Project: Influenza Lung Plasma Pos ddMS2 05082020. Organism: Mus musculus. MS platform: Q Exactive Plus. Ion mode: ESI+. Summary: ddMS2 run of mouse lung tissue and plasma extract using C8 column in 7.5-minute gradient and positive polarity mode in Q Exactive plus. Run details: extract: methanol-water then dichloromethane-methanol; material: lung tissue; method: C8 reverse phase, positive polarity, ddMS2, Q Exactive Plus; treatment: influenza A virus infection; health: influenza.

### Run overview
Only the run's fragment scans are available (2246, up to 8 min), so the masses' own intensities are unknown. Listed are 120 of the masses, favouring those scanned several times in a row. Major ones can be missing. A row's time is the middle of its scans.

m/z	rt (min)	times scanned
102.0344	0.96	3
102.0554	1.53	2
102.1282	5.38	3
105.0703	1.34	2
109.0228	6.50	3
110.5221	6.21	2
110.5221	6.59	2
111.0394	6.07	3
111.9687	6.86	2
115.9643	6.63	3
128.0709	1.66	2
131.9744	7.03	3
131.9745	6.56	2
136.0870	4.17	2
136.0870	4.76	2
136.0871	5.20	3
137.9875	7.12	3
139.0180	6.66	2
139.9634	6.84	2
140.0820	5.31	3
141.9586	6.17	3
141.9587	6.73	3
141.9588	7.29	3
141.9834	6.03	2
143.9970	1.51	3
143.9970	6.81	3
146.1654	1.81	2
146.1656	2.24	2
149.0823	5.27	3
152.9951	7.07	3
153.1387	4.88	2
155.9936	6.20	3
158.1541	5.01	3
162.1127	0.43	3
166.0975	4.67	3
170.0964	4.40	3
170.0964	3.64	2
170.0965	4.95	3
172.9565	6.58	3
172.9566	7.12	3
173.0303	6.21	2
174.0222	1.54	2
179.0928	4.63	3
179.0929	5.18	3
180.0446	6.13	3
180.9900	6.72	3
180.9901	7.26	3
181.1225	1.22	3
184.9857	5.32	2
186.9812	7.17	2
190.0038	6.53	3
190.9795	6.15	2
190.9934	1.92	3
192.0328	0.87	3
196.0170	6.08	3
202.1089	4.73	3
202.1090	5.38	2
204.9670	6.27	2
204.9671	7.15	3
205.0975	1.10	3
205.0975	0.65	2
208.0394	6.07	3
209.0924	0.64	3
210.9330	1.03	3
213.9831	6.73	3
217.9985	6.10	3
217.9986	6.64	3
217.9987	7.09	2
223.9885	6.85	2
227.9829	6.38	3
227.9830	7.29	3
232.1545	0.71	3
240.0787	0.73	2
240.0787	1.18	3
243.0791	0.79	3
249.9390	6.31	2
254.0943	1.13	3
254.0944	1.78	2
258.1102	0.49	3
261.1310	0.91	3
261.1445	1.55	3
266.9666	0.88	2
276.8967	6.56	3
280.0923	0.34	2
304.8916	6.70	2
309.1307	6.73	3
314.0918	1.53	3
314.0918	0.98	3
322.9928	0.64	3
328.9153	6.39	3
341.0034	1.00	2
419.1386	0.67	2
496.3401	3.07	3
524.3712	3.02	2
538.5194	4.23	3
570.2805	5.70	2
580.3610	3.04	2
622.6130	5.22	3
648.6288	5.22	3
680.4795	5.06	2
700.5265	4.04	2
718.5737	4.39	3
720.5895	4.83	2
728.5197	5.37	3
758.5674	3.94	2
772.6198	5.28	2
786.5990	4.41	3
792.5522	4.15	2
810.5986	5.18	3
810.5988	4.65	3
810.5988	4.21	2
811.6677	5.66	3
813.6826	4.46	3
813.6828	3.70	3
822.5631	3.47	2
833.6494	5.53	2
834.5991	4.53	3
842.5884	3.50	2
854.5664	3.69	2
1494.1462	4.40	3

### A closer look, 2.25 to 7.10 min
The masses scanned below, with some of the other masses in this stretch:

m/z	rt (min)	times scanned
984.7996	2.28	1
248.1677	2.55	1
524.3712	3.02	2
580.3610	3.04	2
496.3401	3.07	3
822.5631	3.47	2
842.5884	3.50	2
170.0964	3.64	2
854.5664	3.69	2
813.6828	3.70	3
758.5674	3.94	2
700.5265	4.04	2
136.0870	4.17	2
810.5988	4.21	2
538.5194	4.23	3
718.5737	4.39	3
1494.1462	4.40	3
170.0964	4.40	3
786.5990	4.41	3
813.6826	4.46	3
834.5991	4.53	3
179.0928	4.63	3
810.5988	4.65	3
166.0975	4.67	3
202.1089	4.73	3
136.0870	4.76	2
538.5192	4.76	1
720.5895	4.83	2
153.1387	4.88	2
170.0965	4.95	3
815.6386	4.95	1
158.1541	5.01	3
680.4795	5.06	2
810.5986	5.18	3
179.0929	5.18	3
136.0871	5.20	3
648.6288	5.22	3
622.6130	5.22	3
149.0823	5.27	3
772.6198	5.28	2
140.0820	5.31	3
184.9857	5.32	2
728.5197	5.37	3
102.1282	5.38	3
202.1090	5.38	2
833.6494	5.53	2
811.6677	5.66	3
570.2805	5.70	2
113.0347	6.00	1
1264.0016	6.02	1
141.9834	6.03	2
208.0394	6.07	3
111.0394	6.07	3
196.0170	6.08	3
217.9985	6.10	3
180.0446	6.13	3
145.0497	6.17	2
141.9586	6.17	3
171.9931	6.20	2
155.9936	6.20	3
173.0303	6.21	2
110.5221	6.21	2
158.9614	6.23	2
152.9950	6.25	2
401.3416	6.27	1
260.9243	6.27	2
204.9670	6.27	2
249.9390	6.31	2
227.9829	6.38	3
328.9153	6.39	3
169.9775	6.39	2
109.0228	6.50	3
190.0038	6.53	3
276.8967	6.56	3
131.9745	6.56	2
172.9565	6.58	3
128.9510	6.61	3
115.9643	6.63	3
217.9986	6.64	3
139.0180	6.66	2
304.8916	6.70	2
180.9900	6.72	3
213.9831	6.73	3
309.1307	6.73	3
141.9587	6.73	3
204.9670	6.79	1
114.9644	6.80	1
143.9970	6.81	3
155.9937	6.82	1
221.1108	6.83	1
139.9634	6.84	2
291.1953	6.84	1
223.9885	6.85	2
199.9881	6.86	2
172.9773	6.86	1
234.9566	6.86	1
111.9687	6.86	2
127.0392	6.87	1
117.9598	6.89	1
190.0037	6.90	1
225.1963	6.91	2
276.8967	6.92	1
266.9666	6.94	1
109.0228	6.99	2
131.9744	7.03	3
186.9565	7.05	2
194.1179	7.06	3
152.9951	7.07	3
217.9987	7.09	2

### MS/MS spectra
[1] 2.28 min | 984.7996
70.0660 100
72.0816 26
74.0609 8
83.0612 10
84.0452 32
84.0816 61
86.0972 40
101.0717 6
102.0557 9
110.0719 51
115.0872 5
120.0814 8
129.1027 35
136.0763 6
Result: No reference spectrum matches. No confident formula. By mass alone: 136.0763 C8H10NO+, 129.1027 C6H13N2O+, 120.0814 C8H10N+, 115.0872 C5H11N2O+, 110.0719 C5H8N3+, 102.0557 C4H8NO2+, 101.0717 C4H9N2O+, 86.0972 C5H12N+, 84.0816 C5H10N+, 84.0452 C4H6NO+, 83.0612 C4H7N2+, 74.0609 C3H8NO+, 72.0816 C4H10N+, 70.0660 C4H8N+.

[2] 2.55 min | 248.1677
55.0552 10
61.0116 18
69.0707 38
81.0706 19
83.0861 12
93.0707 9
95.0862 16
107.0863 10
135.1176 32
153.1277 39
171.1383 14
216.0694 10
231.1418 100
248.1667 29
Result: Composition C12H26NO2S+; not identified further.
Peak assignments: 55.0552 C4H7+; 61.0116 C2H5S+; 69.0707 C5H9+; 81.0706 C6H9+; 83.0861 C6H11+; 93.0707 C7H9+; 95.0862 C7H11+; 107.0863 C8H11+; 135.1176 C10H15+; 153.1277 C10H17O+; 171.1383 C10H19O2+ (C2H7NS lost); 248.1667 precursor

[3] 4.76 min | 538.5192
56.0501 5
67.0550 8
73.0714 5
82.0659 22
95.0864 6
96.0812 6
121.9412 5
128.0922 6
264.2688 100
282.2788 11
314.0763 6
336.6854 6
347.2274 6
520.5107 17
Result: Composition C34H68NO3+; not identified further. A better scan would help confirm this.

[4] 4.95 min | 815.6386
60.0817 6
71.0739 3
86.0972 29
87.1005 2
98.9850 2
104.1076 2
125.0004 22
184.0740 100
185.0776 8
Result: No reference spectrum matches. No confident formula. By mass alone: 86.0972 C5H12N+, 60.0817 C3H10N+.

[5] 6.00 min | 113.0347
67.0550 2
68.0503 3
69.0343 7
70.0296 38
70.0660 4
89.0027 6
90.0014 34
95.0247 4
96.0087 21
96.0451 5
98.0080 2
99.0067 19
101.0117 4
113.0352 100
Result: [M+H]+ of C4H4N2O2, probably Uracil, O=c1cc[nH]c(=O)[nH]1.

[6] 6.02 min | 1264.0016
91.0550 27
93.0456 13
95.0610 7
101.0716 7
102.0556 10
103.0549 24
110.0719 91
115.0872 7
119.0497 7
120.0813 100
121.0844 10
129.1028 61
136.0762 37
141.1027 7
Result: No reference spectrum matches. No confident formula. By mass alone: 129.1028 C6H13N2O+, 120.0813 C8H10N+, 115.0872 C5H11N2O+, 110.0719 C5H8N3+, 103.0549 C8H7+, 102.0556 C4H8NO2+, 101.0716 C4H9N2O+, 95.0610 C5H7N2+, 93.0456 C5H5N2+, 91.0550 C7H7+.

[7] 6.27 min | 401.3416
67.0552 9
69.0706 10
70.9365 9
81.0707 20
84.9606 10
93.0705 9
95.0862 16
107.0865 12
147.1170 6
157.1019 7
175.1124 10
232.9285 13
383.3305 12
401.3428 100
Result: Tentatively 7-Oxocholesterol, CC(C)CCCC(C)C1CCC2C3C(=O)C=C4CC(O)CCC4(C)C3CCC12C or a related isomer (C27H44O2, [M+H]+). Class: Steroids and steroid derivatives.
Ranked candidates for C27H44O2 [M+H]+: 0.13 7-Oxocholesterol, CC(C)CCCC(C)C1CCC2C3C(=O)C=C4CC(O)CCC4(C)C3CCC12C; 0.07 CC(C)CCCC(C)C1CCC2C1(C)CCC1C3(C)CCC(O)CC3=CC3OC312; 0.06 25-Hydroxytachysterol 3, CC1=C(C=CC2=CCCC3(C)C2CCC3C(C)CCCC(C)(C)O)CC(O)CC1; 0.06 CC(C)CCCC(C)C1CCC2C3=C(C(=O)CC21C)C1(C)CCC(O)CC1CC3; 0.68 something else
Peak assignments: 67.0552 C5H7+; 69.0706 C5H9+; 81.0707 C6H9+; 93.0705 C7H9+; 95.0862 C7H11+; 107.0865 C8H11+; 147.1170 C11H15+; 157.1019 C12H13+; 175.1124 C12H15O+; 401.3428 precursor

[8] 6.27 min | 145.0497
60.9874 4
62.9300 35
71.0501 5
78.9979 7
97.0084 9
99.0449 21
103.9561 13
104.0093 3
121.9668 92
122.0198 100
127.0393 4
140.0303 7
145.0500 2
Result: Composition C6H9O4+; not identified further. Some main peaks are unassigned, so the spectrum may be mixed.

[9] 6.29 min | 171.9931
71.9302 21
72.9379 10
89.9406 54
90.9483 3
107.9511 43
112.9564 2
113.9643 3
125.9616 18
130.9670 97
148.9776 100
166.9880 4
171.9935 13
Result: Likely inorganic or metal-containing ion.

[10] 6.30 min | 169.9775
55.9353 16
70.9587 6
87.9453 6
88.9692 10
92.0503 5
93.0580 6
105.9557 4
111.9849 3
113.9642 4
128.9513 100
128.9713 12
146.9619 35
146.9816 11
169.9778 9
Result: Likely inorganic or metal-containing ion.

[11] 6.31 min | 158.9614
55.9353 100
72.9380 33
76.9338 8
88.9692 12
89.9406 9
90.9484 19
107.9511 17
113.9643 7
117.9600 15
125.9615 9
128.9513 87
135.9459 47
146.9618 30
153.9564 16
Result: Likely salt cluster ion.

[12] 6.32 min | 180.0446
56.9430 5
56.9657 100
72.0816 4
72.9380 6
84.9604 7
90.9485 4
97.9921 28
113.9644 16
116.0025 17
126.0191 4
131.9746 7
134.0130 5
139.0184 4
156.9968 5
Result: Reads as calcium adduct ion (CaC6H10N3O+).

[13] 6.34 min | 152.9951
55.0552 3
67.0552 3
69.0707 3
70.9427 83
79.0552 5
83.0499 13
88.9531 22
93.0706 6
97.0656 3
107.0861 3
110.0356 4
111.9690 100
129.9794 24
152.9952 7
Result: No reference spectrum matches. No confident formula.

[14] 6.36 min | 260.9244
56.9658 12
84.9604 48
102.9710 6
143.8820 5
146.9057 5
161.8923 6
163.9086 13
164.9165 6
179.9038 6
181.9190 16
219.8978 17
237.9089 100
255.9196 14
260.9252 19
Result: Likely inorganic or metal-containing ion.

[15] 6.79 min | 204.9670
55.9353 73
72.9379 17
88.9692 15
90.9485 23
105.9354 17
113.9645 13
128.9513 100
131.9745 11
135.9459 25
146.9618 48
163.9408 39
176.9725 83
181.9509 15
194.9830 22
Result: Likely inorganic or metal-containing ion.

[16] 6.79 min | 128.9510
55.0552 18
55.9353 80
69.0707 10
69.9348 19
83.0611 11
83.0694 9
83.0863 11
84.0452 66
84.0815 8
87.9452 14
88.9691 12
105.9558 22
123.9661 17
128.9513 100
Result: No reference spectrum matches. No confident formula.

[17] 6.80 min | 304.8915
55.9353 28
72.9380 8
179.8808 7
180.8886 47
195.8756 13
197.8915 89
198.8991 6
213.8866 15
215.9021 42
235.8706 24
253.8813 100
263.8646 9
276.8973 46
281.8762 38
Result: Likely inorganic or metal-containing ion.

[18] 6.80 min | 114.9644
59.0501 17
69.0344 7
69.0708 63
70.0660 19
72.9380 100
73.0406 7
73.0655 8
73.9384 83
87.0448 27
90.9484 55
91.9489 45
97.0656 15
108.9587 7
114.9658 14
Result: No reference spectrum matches. No confident formula.

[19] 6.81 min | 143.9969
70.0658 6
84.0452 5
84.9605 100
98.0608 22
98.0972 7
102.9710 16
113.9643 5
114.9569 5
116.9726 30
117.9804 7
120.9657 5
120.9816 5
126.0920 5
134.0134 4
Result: Likely inorganic or metal-containing ion. A better scan would help confirm this.

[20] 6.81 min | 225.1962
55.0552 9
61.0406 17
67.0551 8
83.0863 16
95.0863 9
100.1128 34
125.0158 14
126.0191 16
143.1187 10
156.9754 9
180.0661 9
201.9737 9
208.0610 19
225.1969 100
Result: Likely Dicyclohexylurea, O=C(NC1CCCCC1)NC1CCCCC1 or a close isomer (C13H24N2O, [M+H]+). Class: Organic carbonic acids and derivatives.
Ranked candidates for C13H24N2O [M+H]+: 0.46 Dicyclohexylurea, O=C(NC1CCCCC1)NC1CCCCC1; 0.54 something else
Peak assignments: 55.0552 C4H7+; 67.0551 C5H7+; 83.0863 C6H11+; 95.0863 C7H11+; 100.1128 C6H14N+; 143.1187 C7H15N2O+ (C6H10 lost); 225.1969 precursor

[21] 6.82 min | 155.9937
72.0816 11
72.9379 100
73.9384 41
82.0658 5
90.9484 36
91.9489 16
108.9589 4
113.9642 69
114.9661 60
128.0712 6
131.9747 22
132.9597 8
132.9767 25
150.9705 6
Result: Likely inorganic or metal-containing ion.

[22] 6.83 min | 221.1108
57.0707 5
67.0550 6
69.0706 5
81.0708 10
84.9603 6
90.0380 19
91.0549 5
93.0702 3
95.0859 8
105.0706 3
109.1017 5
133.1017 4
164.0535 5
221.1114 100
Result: [M+H]+ of C12H16N2S, probably Xylazine, Cc1cccc(C)c1NC1=NCCCS1.
Ranked candidates for C12H16N2S [M+H]+: 0.90 Xylazine, Cc1cccc(C)c1NC1=NCCCS1; 0.10 something else
Peak assignments: 57.0707 C4H9+; 67.0550 C5H7+; 69.0706 C5H9+; 81.0708 C6H9+; 90.0380 C3H8NS+; 91.0549 C7H7+; 93.0702 C7H9+; 95.0859 C7H11+; 105.0706 C8H9+ from *c1c(C)cccc1C; 109.1017 C8H13+; 133.1017 C10H13+ (C2H4N2S lost); 164.0535 C9H10NS+ (C3H7N lost); 221.1114 precursor

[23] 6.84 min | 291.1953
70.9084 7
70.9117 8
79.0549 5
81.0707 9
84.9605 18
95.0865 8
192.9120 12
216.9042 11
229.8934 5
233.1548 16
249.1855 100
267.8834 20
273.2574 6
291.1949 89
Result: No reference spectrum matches. Candidate ion formulas, none certain: C18H27O3+, score 0.46. Mass differences fit C2H2O to 249.1855. By mass alone: 95.0865 C7H11+, 81.0707 C6H9+, 79.0549 C6H7+.

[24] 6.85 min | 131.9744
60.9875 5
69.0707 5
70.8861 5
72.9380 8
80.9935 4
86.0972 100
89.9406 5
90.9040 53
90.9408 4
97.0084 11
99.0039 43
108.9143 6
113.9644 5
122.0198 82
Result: Likely inorganic or metal-containing ion. A better scan would help confirm this.

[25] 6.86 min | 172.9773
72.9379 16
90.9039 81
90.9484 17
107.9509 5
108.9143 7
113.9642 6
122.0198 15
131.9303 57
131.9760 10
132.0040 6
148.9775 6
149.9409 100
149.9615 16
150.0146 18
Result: Likely inorganic or metal-containing ion.

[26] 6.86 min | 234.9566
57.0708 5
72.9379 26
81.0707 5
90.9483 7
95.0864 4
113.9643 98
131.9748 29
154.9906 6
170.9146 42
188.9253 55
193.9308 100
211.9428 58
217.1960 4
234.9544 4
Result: Likely inorganic or metal-containing ion.

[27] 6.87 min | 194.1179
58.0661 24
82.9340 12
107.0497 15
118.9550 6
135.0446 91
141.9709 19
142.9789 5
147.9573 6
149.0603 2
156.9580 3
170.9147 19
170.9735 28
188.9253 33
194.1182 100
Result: Tentatively (4-carboxyphenyl)methyl-trimethylazanium, C[N+](C)(C)Cc1ccc(C(=O)O)cc1 or a related isomer (C11H16NO2, [M]+).
Ranked candidates for C11H16NO2 [M]+: 0.37 (4-carboxyphenyl)methyl-trimethylazanium, C[N+](C)(C)Cc1ccc(C(=O)O)cc1; 0.03 (3-carboxyphenyl)methyl-trimethylazanium, C[N+](C)(C)Cc1cccc(C(=O)O)c1; 0.60 something else
Peak assignments: 58.0661 C3H8N+; 107.0497 C7H7O+ (C4H9NO lost); 135.0446 C8H7O2+ (C3H9N lost); 194.1182 precursor

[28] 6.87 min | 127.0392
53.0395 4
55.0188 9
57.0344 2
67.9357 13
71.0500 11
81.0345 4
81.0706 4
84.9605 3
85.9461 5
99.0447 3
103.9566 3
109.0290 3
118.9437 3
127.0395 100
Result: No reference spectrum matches. No confident formula. Mass differences fit H2O to 109.0290, CO to 99.0447, CH2O2 to 81.0345, C2H2O3 to 53.0395. By mass alone: 109.0290 C6H5O2+, 99.0447 C5H7O2+, 81.0345 C5H5O+, 71.0500 C4H7O+, 57.0344 C3H5O+, 55.0188 C3H3O+, 53.0395 C4H5+.

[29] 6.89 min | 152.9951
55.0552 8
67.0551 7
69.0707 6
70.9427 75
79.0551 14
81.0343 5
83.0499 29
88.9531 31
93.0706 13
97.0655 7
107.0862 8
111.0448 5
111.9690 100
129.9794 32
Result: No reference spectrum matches. No confident formula.

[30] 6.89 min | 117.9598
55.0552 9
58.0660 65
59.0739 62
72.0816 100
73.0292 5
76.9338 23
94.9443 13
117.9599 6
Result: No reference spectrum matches. No confident formula.

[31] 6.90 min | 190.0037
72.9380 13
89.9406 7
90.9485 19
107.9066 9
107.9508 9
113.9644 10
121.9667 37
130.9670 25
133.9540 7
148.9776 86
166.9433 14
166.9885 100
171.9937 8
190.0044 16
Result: Likely inorganic or metal-containing ion.

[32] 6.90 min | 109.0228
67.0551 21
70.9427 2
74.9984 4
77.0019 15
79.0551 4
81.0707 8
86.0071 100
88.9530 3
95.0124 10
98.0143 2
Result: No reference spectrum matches. No confident formula.

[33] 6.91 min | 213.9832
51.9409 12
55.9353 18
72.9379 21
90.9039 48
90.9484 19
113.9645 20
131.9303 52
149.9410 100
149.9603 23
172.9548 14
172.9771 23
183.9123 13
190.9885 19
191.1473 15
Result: Likely inorganic or metal-containing ion.

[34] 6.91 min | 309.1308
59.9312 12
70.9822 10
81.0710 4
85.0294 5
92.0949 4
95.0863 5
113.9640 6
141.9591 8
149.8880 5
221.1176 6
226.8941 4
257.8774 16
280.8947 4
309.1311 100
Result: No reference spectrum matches. No confident formula. By mass alone: 95.0863 C7H11+, 85.0294 C4H5O2+, 81.0710 C6H9+.

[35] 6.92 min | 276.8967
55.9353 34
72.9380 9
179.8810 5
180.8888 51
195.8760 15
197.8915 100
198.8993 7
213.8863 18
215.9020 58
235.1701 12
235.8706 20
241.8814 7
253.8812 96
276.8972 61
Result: Likely inorganic or metal-containing ion.

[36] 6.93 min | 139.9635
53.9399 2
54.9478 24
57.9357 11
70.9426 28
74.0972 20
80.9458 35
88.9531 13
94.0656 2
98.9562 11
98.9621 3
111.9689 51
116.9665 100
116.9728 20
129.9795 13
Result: Likely inorganic or metal-containing ion.

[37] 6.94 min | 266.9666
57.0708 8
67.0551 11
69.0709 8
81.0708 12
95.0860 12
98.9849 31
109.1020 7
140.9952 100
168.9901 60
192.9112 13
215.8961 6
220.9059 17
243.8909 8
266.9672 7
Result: Tentative composition C3H9O10P2+. The call may need more than this one scan.
Ranked candidates for C3H8O10P2 [M+H]+: 0.31 2,3-Bisphosphoglyceric acid, O=C(O)C(COP(=O)(O)O)OP(=O)(O)O; 0.24 1,3-Bisphosphoglyceric acid, O=C(OP(=O)(O)O)C(O)COP(=O)(O)O; 0.06 phosphono 3-hydroxy-2-phosphonooxypropanoate, O=C(OP(=O)(O)O)C(CO)OP(=O)(O)O; 0.05 (1,2-dihydroxy-3-oxo-3-phosphonooxypropyl)phosphonic acid, O=C(OP(=O)(O)O)C(O)C(O)P(=O)(O)O; 0.34 something else
Peak assignments: 98.9849 H4O4P+; 140.9952 C2H6O5P+; 168.9901 C3H6O6P+ (H3PO4 lost); 266.9672 precursor

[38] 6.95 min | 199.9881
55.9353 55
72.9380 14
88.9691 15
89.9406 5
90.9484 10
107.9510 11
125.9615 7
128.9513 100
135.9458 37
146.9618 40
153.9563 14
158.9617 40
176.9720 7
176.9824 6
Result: Likely inorganic or metal-containing ion.

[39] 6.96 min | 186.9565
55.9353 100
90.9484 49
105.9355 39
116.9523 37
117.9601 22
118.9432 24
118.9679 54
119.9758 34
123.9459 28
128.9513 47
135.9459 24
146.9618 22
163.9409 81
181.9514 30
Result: Likely inorganic or metal-containing ion.

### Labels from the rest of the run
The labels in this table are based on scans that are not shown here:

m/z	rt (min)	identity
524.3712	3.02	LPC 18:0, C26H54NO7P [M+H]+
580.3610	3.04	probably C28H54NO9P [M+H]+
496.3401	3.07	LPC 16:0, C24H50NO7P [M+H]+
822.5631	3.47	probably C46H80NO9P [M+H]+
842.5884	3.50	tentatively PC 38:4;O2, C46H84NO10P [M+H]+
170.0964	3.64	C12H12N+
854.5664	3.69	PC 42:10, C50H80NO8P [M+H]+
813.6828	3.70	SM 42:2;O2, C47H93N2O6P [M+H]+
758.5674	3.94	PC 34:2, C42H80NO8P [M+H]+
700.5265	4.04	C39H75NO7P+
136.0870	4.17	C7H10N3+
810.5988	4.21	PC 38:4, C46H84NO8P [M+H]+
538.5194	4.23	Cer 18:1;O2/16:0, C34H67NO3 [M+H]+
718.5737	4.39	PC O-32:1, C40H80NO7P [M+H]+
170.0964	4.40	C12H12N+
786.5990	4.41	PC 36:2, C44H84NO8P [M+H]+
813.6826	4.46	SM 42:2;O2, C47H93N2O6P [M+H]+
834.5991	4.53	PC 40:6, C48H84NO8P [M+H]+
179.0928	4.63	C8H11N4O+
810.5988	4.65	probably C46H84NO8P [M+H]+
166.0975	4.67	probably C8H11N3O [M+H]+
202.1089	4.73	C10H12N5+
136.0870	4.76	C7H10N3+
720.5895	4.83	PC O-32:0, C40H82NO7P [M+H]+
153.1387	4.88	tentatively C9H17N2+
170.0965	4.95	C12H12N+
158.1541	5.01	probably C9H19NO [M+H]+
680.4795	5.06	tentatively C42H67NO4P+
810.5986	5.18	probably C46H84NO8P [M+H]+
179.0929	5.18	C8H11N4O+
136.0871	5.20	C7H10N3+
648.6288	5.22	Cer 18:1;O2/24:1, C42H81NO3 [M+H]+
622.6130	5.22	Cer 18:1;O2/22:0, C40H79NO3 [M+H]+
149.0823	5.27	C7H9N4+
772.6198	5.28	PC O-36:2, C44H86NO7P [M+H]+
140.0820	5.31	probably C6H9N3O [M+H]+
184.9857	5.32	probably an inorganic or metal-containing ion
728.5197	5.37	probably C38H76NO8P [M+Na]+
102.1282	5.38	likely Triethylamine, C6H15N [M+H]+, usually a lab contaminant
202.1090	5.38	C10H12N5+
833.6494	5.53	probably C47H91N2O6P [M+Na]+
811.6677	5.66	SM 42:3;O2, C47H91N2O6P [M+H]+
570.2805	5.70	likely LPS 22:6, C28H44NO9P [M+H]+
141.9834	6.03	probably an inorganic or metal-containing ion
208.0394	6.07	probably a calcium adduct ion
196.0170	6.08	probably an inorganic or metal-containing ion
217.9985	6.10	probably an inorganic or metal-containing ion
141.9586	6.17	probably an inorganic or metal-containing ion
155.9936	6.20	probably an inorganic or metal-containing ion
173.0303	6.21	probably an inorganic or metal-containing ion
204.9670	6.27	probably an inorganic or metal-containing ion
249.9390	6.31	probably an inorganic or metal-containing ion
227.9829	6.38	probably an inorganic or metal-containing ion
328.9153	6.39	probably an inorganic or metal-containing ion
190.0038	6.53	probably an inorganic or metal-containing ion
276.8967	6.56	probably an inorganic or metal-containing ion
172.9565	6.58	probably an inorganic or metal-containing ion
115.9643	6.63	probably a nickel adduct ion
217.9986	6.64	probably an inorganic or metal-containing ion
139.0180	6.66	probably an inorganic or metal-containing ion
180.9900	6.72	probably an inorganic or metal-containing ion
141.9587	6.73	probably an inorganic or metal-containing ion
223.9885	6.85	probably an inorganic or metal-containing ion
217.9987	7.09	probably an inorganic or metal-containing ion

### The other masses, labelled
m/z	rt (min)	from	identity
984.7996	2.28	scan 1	unknown
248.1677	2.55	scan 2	C12H26NO2S+
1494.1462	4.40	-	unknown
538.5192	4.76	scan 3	probably C34H68NO3+
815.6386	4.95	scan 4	unknown
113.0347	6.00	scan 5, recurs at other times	likely Uracil, C4H4N2O2 [M+H]+ (perhaps background, or a peak's tail)
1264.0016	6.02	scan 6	unknown
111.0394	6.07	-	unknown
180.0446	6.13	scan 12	probably a calcium adduct ion
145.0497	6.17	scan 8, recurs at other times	probably C6H9O4+ (the spectrum may be mixed) (perhaps background, or a peak's tail)
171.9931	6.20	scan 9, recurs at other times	probably an inorganic or metal-containing ion (perhaps background, or a peak's tail)
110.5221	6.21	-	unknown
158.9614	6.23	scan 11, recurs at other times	probably a salt cluster ion (perhaps background, or a peak's tail)
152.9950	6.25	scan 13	unknown
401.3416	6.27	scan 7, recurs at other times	tentatively 7-Oxocholesterol or an isomer, C27H44O2 [M+H]+ (perhaps background, or a peak's tail)
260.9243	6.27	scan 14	probably an inorganic or metal-containing ion
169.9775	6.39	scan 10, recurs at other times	probably an inorganic or metal-containing ion (perhaps background, or a peak's tail)
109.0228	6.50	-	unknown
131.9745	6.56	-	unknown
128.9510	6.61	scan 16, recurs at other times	unknown (perhaps background, or a peak's tail)
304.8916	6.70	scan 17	probably an inorganic or metal-containing ion
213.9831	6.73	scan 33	probably an inorganic or metal-containing ion
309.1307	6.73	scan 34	unknown
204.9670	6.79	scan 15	probably an inorganic or metal-containing ion
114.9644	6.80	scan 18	unknown
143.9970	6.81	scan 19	probably an inorganic or metal-containing ion
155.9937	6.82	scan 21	probably an inorganic or metal-containing ion
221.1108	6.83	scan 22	likely Xylazine, C12H16N2S [M+H]+
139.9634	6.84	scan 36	probably an inorganic or metal-containing ion
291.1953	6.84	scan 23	unknown
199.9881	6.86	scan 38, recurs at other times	probably an inorganic or metal-containing ion (perhaps background, or a peak's tail)
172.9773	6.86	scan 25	probably an inorganic or metal-containing ion
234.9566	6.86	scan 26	probably an inorganic or metal-containing ion
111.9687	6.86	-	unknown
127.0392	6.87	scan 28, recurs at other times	unknown (perhaps background, or a peak's tail)
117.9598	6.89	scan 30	unknown
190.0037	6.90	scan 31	probably an inorganic or metal-containing ion
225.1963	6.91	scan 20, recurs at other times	likely Dicyclohexylurea or an isomer, C13H24N2O [M+H]+, usually a lab contaminant (perhaps background, or a peak's tail)
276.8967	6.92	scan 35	probably an inorganic or metal-containing ion
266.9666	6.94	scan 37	tentatively C3H9O10P2+
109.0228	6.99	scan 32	unknown
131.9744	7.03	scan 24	probably an inorganic or metal-containing ion
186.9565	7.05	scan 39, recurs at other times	probably an inorganic or metal-containing ion (perhaps background, or a peak's tail)
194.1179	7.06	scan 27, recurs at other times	tentatively (4-carboxyphenyl)methyl-trimethylazanium or an isomer, C11H16NO2 [M]+, usually a lab contaminant (perhaps background, or a peak's tail)
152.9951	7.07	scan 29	unknown